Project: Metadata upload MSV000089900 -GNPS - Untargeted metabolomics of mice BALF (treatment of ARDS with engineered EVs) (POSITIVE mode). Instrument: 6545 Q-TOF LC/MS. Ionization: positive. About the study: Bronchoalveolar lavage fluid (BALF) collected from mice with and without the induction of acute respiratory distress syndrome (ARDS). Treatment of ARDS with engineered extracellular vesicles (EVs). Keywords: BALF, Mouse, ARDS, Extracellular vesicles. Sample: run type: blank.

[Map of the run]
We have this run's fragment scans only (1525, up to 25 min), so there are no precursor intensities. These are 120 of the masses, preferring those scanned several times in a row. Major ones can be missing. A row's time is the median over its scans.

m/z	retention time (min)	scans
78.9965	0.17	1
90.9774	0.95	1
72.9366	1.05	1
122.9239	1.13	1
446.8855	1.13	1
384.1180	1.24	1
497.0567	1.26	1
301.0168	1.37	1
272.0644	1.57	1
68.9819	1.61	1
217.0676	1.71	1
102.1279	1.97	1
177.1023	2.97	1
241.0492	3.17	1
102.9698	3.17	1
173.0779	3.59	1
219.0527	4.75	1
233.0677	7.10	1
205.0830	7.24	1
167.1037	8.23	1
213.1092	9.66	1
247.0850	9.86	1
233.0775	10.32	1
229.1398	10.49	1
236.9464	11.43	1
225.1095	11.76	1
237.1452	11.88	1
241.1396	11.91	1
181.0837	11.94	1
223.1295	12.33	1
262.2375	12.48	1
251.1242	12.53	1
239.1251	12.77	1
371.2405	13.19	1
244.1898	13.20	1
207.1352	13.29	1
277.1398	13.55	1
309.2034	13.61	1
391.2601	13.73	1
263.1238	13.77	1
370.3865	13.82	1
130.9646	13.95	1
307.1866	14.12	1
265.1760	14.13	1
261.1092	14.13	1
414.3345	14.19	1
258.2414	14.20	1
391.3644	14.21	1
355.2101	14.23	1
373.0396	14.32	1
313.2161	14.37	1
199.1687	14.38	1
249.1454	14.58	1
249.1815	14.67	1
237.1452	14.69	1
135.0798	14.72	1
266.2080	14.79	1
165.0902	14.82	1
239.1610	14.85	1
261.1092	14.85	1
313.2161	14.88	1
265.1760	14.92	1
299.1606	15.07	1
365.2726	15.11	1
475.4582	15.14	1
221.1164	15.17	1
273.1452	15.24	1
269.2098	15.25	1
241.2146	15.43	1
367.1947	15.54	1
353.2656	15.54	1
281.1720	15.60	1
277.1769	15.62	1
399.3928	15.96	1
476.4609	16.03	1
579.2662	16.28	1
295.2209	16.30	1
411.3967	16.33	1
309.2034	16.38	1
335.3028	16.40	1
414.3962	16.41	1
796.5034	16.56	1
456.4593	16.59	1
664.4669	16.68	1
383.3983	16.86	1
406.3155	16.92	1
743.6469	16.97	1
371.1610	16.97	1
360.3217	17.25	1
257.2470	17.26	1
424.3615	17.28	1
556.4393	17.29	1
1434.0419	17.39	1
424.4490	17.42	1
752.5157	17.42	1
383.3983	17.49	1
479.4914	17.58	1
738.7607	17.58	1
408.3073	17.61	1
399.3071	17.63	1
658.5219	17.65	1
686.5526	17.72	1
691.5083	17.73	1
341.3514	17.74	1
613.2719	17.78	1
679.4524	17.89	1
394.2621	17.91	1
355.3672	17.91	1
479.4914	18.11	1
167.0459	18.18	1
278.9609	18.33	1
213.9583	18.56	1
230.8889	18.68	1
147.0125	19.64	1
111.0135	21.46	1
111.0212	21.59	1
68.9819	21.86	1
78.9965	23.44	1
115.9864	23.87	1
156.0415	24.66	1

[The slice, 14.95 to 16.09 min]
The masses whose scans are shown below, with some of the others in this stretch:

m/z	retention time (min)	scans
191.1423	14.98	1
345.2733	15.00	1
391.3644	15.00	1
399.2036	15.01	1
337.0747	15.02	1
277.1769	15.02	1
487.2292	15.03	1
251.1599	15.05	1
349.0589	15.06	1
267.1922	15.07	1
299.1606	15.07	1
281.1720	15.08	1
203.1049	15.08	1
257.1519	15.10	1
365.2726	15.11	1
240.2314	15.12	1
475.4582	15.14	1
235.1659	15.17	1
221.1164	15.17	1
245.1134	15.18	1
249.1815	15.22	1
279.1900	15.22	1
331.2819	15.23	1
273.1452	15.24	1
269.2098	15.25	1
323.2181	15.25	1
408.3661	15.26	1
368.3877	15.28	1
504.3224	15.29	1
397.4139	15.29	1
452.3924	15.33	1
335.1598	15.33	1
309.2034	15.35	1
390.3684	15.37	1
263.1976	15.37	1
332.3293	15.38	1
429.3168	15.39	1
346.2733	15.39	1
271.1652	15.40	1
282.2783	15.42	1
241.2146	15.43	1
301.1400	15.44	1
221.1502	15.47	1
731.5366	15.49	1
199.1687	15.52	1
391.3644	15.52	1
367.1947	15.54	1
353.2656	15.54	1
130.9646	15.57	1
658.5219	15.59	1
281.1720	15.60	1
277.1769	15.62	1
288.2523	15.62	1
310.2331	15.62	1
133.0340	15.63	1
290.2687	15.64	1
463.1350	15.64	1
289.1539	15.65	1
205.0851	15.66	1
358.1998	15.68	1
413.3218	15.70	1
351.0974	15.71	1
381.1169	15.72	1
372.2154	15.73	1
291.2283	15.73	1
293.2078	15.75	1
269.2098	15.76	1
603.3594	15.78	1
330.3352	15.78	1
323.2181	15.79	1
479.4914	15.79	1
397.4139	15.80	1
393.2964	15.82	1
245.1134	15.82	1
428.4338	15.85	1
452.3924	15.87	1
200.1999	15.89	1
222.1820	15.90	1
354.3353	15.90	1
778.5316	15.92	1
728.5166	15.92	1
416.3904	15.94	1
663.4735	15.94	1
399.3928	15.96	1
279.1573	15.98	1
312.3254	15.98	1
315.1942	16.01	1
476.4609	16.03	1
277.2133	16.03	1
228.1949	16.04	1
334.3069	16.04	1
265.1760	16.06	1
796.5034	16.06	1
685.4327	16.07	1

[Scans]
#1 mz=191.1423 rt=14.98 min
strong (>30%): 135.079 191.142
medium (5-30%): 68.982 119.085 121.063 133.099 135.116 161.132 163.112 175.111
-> The ion is C13H19O+.
Peak assignments:
m/z 119.085 C9H11+ loss of C4H8O
m/z 121.063 C8H9O+ loss of C5H10
m/z 135.079 C9H11O+ loss of C4H8
m/z 135.116 C10H15+ loss of C3H4O
m/z 161.132 C12H17+ loss of CH2O
m/z 163.112 C11H15O+ loss of C2H4
m/z 175.111 C12H15O+ loss of CH4
m/z 191.142 C13H19O+ precursor

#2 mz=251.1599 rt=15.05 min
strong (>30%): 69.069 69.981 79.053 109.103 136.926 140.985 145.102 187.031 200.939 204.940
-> No confident formula. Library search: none.

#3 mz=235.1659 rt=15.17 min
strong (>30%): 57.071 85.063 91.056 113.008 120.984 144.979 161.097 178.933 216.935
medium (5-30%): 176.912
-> No confident formula. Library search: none.

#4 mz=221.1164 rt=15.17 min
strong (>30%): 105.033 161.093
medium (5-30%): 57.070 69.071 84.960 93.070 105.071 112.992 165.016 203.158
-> Best ion formula, uncertain: C13H17O3+. This ion alone may not settle the call. Much of the strong signal is not assigned to this ion.

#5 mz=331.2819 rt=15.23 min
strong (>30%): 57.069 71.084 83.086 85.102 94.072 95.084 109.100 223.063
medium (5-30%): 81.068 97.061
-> No confident formula. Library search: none.

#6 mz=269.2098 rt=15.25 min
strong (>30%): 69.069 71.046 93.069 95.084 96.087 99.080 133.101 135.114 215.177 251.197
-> The ion is C16H29O3+. A better scan would help confirm this.
Peak assignments:
m/z 69.069 C5H9+
m/z 93.069 C7H9+
m/z 95.084 C7H11+
m/z 99.080 C6H11O+
m/z 133.101 C10H13+
m/z 215.177 C16H23+ loss of 3 H2O

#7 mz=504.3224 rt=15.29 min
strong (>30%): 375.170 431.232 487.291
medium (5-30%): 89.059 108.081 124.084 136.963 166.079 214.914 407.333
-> Losses from the precursor: NH3 to 487.291. No confident formula. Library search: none.

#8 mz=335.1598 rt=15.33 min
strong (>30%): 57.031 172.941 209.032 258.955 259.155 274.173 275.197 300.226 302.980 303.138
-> No confident formula. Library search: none.

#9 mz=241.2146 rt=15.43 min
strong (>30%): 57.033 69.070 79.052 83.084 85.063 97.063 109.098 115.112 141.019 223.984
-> Best ion formula, uncertain: C15H29O2+. A better scan would help confirm this. Much of the strong signal is not assigned to this ion.

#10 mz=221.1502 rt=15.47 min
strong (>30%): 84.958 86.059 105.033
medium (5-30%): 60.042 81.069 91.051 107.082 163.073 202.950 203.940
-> The ion is C12H22NaO2+. This ion alone may not settle the call.

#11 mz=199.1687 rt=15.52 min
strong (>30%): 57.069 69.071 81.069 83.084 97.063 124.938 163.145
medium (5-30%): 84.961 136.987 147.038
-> Ion C12H23O2+, likely [M+H]+ of C12H22O2; structure open.
Peak assignments:
m/z 57.069 C4H9+
m/z 69.071 C5H9+
m/z 81.069 C6H9+
m/z 83.084 C6H11+
m/z 97.063 C6H9O+
Candidates for C12H22O2 [M+H]+, with the chance of each:
5-Dodecanolide, CCCCCCCC1CCCC(=O)O1 (0.06)
5,5-dibutyloxolan-2-one, CCCCC1(CCCC)CCC(=O)O1 (0.04)
Citronellyl acetate, CC(=O)OCCC(C)CCC=C(C)C (0.03)
not listed (0.87)

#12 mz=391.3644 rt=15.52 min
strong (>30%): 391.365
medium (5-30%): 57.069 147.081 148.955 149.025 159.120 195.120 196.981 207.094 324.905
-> Best ion formula, uncertain: C23H48N2NaO+. This ion alone may not settle the call.

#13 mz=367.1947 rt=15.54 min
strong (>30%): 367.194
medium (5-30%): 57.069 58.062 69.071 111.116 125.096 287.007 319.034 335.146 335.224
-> No confident formula. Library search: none.

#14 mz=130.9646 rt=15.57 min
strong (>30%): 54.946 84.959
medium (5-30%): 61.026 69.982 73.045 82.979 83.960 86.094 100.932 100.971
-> Reads as inorganic or metal-containing ion.

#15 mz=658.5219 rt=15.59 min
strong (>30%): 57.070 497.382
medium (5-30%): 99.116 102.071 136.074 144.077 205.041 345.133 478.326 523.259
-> Ion C37H72NO8+, likely [M+NH4]+ of C37H68O8; structure open. A better scan would help confirm this.
Peak assignments:
m/z 57.070 C4H9+
m/z 99.116 C7H15+
m/z 497.382 C29H53O6+
Candidates for C37H68O8 [M+NH4]+, with the chance of each:
CCCCC(CC)C(=O)OCC(COC(=O)C(CC)CCCC)(COC(=O)C(CC)CCCC)COC(=O)C(CC)CCCC (0.31)
CCCC(CCC)C(=O)OCC(COC(=O)C(CCC)CCC)(COC(=O)C(CCC)CCC)COC(=O)C(CCC)CCC (0.10)
CC(C)C(C(=O)OCC(COC(=O)C(C(C)C)C(C)C)(COC(=O)C(C(C)C)C(C)C)COC(=O)C(C(C)C)C(C)C)C(C)C (0.03)
[3-octanoyloxy-2,2-bis(octanoyloxymethyl)propyl] octanoate, CCCCCCCC(=O)OCC(COC(=O)CCCCCCC)(COC(=O)CCCCCCC)COC(=O)CCCCCCC (0.03)
not listed (0.53)

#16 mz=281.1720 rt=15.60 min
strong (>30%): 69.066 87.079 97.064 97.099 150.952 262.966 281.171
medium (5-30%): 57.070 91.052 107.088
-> The ion is C14H26NaO4+. A better scan would help confirm this. Much of the strong signal is not assigned to this ion.

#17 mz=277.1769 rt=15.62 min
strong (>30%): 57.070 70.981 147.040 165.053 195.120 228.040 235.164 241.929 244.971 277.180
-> Losses from the precursor: C2H2O to 235.164. No confident formula. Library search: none.

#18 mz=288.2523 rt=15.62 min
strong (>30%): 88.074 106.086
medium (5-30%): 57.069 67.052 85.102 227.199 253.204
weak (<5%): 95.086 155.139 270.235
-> C16H33NO3, [M+H]+: Lauryl diethanolamide or an isomer (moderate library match). CCCCCCCCCCCC(=O)N(CCO)CCO Branching and double-bond position are not determined by this spectrum. Compound class: Lipids and lipid-like molecules > Fatty Acyls.
Peak assignments:
m/z 57.069 C4H9+
m/z 67.052 C5H7+
m/z 85.102 C6H13+
m/z 88.074 C4H10NO+
m/z 95.086 C7H11+
m/z 106.086 C4H12NO2+
m/z 227.199 C14H27O2+ loss of C2H7NO

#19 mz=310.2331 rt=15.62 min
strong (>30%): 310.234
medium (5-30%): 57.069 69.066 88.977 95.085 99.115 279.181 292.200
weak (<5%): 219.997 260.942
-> Comes out with scan 18, and together they fit one molecule, C16H33NO3, as [M+H]+ there and [M+Na]+ here. So this ion is probably C16H33NNaO3+.

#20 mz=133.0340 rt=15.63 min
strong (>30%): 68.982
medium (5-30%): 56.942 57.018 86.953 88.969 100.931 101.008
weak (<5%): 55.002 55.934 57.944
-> Reads as magnesium adduct ion (MgC3H9O4+).

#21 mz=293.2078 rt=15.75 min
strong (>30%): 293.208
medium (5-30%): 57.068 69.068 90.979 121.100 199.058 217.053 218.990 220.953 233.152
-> No confident formula. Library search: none.

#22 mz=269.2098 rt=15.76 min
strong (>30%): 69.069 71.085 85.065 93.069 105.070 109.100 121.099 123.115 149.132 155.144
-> Best ion formula, uncertain: C16H29O3+. A better scan would help confirm this.
Peak assignments:
m/z 69.069 C5H9+
m/z 71.085 C5H11+
m/z 85.065 C5H9O+
m/z 93.069 C7H9+
m/z 105.070 C8H9+
m/z 109.100 C8H13+
m/z 149.132 C11H17+
m/z 155.144 C10H19O+

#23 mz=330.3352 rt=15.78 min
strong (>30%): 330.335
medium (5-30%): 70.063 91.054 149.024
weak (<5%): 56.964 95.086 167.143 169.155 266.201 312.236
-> The ion is C20H44NO2+. A better scan would help confirm this.

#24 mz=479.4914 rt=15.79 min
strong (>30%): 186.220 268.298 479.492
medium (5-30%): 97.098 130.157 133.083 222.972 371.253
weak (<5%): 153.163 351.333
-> Formula candidates: C31H63N2O+ 0.15. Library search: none.

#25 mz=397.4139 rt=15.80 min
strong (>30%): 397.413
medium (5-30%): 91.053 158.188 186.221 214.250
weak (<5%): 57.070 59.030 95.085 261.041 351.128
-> Best ion formula, uncertain: C25H53N2O+. A better scan would help confirm this.

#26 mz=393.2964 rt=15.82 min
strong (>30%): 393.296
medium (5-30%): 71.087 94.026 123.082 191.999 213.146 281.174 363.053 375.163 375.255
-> The ion is C22H42NaO4+. This ion alone may not settle the call.

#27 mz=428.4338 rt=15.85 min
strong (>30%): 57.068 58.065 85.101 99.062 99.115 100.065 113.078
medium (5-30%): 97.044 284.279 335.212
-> No confident formula. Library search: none.

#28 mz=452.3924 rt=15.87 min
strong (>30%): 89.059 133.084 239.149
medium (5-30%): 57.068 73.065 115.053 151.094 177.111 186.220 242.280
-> The ion is C24H54NO6+.
Peak assignments:
m/z 73.065 C4H9O+
m/z 115.053 C9H7+
m/z 186.220 C12H28N+
m/z 239.149 C10H23O6+

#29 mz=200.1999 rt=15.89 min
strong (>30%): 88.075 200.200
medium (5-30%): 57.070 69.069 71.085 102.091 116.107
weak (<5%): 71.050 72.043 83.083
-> Likely Dodecanamide, CCCCCCCCCCCC(N)=O or a close isomer (C12H25NO, [M+H]+). Class: Fatty Acyls.
Peak assignments:
m/z 57.070 C4H9+
m/z 69.069 C5H9+
m/z 71.050 C4H7O+
m/z 71.085 C5H11+
m/z 72.043 C3H6NO+
m/z 88.075 C4H10NO+
m/z 102.091 C5H12NO+ loss of C7H14
m/z 116.107 C6H14NO+ loss of C6H12
m/z 200.200 C12H26NO+ precursor

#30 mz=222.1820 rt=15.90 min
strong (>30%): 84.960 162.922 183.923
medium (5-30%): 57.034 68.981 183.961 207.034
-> Elutes with scan 29, and together they fit one molecule, C12H25NO, as [M+H]+ there and [M+Na]+ here. The ion is then C12H25NNaO+.

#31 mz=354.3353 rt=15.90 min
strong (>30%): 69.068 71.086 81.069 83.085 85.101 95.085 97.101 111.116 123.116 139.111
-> Best ion formula, uncertain: C22H44NO2+.
Peak assignments:
m/z 69.068 C5H9+
m/z 71.086 C5H11+
m/z 81.069 C6H9+
m/z 83.085 C6H11+
m/z 85.101 C6H13+
m/z 95.085 C7H11+
m/z 97.101 C7H13+
m/z 111.116 C8H15+
m/z 123.116 C9H15+
m/z 139.111 C9H15O+

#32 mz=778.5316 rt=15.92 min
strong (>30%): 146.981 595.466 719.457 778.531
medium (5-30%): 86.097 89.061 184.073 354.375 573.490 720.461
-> Probably PC 34:3, C42H78NO8P, as [M+Na]+.
Peak assignments:
m/z 86.097 C5H12N+
m/z 146.981 C2H5NaO4P+
m/z 354.375 C23H48NO+
m/z 719.457 C39H69NaO8P+ loss of C3H9N
m/z 778.531 C42H78NNaO8P+ precursor

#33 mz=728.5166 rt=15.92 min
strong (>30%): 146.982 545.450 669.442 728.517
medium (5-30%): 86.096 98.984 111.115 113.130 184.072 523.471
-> Ion C38H76NNaO8P+, likely [M+Na]+ of C38H76NO8P; structure open. Class: Glycerophospholipids.
Peak assignments:
m/z 86.096 C5H12N+
m/z 111.115 C8H15+
m/z 146.982 C2H5NaO4P+
m/z 669.442 C35H67NaO8P+ loss of C3H9N
m/z 728.517 C38H76NNaO8P+ precursor

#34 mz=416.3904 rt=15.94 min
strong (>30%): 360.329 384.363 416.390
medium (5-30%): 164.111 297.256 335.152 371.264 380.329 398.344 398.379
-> Best ion formula, uncertain: C28H50NO+.

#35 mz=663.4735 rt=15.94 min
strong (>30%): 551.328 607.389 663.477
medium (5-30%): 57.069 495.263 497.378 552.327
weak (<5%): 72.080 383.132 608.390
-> No confident formula. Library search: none.

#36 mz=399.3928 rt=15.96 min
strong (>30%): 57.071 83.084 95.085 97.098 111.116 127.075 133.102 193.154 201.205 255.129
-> Appears at about the same time as scan 29, and together they fit one molecule, C12H25NO, as [M+H]+ there and [2M+H]+ here. Without that clue: No confident formula. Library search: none.

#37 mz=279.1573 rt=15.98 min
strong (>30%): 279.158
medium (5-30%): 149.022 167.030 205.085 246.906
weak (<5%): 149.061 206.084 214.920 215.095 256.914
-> [M+H]+ of C16H22O4; best candidate, uncertain: MEHP, CCCCC(CC)COC(=O)c1ccccc1C(=O)O. Class: Benzene and substituted derivatives. A better scan would help confirm this.
Peak assignments:
m/z 149.022 C8H5O3+
m/z 149.061 C9H9O2+
m/z 205.085 C12H13O3+ loss of C4H10O
m/z 279.158 C16H23O4+ precursor
Candidates for C16H22O4 [M+H]+, with the chance of each:
MEHP, CCCCC(CC)COC(=O)c1ccccc1C(=O)O (0.55)
Octyl hydrogen phthalate, CCCCCCCCOC(=O)c1ccccc1C(=O)O (0.03)
not listed (0.42)

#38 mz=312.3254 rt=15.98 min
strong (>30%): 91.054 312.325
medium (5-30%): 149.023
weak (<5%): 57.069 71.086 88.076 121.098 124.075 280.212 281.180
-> Best ion formula, uncertain: C20H42NO+.

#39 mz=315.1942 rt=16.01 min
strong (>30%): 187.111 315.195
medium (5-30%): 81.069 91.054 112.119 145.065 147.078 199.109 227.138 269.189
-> Tentatively CC(C)c1ccc2c(c1)C(=O)CC1C(C)(C(=O)O)CCCC21C or a related isomer (C20H26O3, [M+H]+). Class: Prenol lipids.
Peak assignments:
m/z 81.069 C6H9+
m/z 91.054 C7H7+
m/z 145.065 C10H9O+
m/z 187.111 C13H15O+
m/z 199.109 C14H15O+
m/z 269.189 C19H25O+ loss of CH2O2
m/z 315.195 C20H27O3+ precursor
Candidates for C20H26O3 [M+H]+, with the chance of each:
CC(C)c1ccc2c(c1)C(=O)CC1C(C)(C(=O)O)CCCC21C (0.43)
not listed (0.57)

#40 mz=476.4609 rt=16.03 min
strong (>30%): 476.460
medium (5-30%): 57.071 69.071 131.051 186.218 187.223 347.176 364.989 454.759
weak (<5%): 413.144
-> No confident formula. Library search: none.

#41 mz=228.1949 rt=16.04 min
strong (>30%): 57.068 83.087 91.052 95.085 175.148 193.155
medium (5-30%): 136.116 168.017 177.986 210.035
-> Best ion formula, uncertain: C13H26NO2+.

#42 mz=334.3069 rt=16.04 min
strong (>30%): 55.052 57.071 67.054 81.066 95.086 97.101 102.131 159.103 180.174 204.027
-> Best ion formula, uncertain: C20H41NNaO+. This ion alone may not settle the call. Much of the strong signal is not assigned to this ion.

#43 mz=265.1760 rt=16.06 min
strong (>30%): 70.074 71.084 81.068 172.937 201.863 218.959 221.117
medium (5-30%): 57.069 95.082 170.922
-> No confident formula. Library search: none.

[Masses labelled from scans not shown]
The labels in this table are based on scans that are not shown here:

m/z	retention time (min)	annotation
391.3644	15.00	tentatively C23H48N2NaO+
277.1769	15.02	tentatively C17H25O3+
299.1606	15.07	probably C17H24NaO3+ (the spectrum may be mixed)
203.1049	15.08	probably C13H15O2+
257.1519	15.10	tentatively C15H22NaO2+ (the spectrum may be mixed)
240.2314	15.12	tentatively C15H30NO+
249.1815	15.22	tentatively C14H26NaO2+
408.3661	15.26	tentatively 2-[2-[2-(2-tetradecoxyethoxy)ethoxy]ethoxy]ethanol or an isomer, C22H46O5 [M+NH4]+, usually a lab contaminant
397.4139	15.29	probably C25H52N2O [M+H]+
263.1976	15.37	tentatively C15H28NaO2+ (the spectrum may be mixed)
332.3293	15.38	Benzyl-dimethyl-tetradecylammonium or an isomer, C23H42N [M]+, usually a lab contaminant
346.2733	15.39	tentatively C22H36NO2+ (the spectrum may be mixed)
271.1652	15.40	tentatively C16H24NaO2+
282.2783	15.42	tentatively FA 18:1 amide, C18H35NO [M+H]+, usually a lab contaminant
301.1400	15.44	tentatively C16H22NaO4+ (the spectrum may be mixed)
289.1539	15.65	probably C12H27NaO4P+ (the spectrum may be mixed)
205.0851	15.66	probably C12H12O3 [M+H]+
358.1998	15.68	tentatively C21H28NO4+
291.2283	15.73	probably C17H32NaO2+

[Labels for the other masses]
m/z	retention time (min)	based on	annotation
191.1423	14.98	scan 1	C13H19O+
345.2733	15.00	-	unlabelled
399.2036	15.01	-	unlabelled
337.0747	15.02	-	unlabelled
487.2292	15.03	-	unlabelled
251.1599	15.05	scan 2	unlabelled
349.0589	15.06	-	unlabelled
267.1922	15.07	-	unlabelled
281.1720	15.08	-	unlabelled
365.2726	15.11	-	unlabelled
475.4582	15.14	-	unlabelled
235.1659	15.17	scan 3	unlabelled
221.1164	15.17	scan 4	tentatively C13H17O3+ (the spectrum may be mixed)
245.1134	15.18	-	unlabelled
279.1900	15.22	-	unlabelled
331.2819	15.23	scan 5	unlabelled
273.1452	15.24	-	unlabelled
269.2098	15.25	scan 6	probably C16H29O3+
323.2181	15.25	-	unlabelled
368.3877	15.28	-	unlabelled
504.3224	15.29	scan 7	unlabelled
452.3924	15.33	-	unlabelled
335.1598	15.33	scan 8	unlabelled
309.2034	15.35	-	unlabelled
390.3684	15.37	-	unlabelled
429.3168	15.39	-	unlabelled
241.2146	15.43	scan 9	tentatively C15H29O2+ (the spectrum may be mixed)
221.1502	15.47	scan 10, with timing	probably [M+Na]+ of the molecule that gives 199.1687 (C12H22O2)
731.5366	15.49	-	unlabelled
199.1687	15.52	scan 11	probably C12H22O2 [M+H]+
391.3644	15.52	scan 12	tentatively C23H48N2NaO+
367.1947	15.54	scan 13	unlabelled
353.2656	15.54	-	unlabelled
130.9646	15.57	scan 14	probably an inorganic or metal-containing ion
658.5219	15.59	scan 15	probably C37H68O8 [M+NH4]+
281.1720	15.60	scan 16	probably C14H26NaO4+ (the spectrum may be mixed)
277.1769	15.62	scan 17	unlabelled
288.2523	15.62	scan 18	tentatively Lauryl diethanolamide or an isomer, C16H33NO3 [M+H]+, usually a lab contaminant
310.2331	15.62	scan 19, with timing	probably [M+Na]+ of the molecule that gives 288.2523 (tentatively Lauryl diethanolamide or an isomer), usually a lab contaminant
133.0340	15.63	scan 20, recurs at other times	probably a magnesium adduct ion (perhaps background, or a peak's tail)
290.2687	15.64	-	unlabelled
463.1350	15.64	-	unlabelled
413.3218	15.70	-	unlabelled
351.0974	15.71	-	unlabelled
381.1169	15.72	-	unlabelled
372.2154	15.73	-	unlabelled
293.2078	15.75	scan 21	unlabelled
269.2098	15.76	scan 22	tentatively C16H29O3+
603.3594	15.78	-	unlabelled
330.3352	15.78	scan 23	probably C20H44NO2+
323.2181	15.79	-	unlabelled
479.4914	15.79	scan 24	unlabelled
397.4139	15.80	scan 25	tentatively C25H53N2O+
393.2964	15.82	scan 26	probably C22H42NaO4+
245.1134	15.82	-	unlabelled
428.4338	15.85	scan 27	unlabelled
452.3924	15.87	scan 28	C24H54NO6+
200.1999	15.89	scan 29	likely Dodecanamide or an isomer, C12H25NO [M+H]+, usually a lab contaminant
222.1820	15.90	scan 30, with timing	probably [M+Na]+ of the molecule that gives 200.1999 (likely Dodecanamide or an isomer), usually a lab contaminant
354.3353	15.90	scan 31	tentatively C22H44NO2+
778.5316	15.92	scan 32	likely PC 34:3, C42H78NO8P [M+Na]+
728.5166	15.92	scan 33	probably C38H76NO8P [M+Na]+
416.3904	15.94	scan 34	tentatively C28H50NO+
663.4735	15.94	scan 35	unlabelled
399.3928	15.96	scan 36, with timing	probably [2M+H]+ of the molecule that gives 200.1999 (likely Dodecanamide or an isomer), usually a lab contaminant
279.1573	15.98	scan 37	tentatively MEHP, C16H22O4 [M+H]+, usually a lab contaminant
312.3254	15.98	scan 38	tentatively C20H42NO+
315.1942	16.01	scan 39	tentatively CC(C)c1ccc2c(c1)C(=O)CC1C(C)(C(=O)O)CCCC21C or an isomer, C20H26O3 [M+H]+
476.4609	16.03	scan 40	unlabelled
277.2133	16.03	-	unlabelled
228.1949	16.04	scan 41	tentatively C13H26NO2+
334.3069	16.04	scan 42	tentatively C20H41NNaO+ (the spectrum may be mixed)
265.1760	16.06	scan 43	unlabelled
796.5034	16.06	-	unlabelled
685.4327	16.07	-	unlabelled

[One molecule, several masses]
- At 15.52 min, 2 masses probably come from one molecule, C12H22O2: 199.1687 [M+H]+ and 221.1502 [M+Na]+.
- At 15.62 min, 2 masses probably come from one molecule, tentatively Lauryl diethanolamide or an isomer (C16H33NO3), usually a lab contaminant: 288.2523 [M+H]+ and 310.2331 [M+Na]+.
- At 15.89 min, 3 masses probably come from one molecule, likely Dodecanamide or an isomer (C12H25NO), usually a lab contaminant: 200.1999 [M+H]+, 222.1820 [M+Na]+ and 399.3928 [2M+H]+.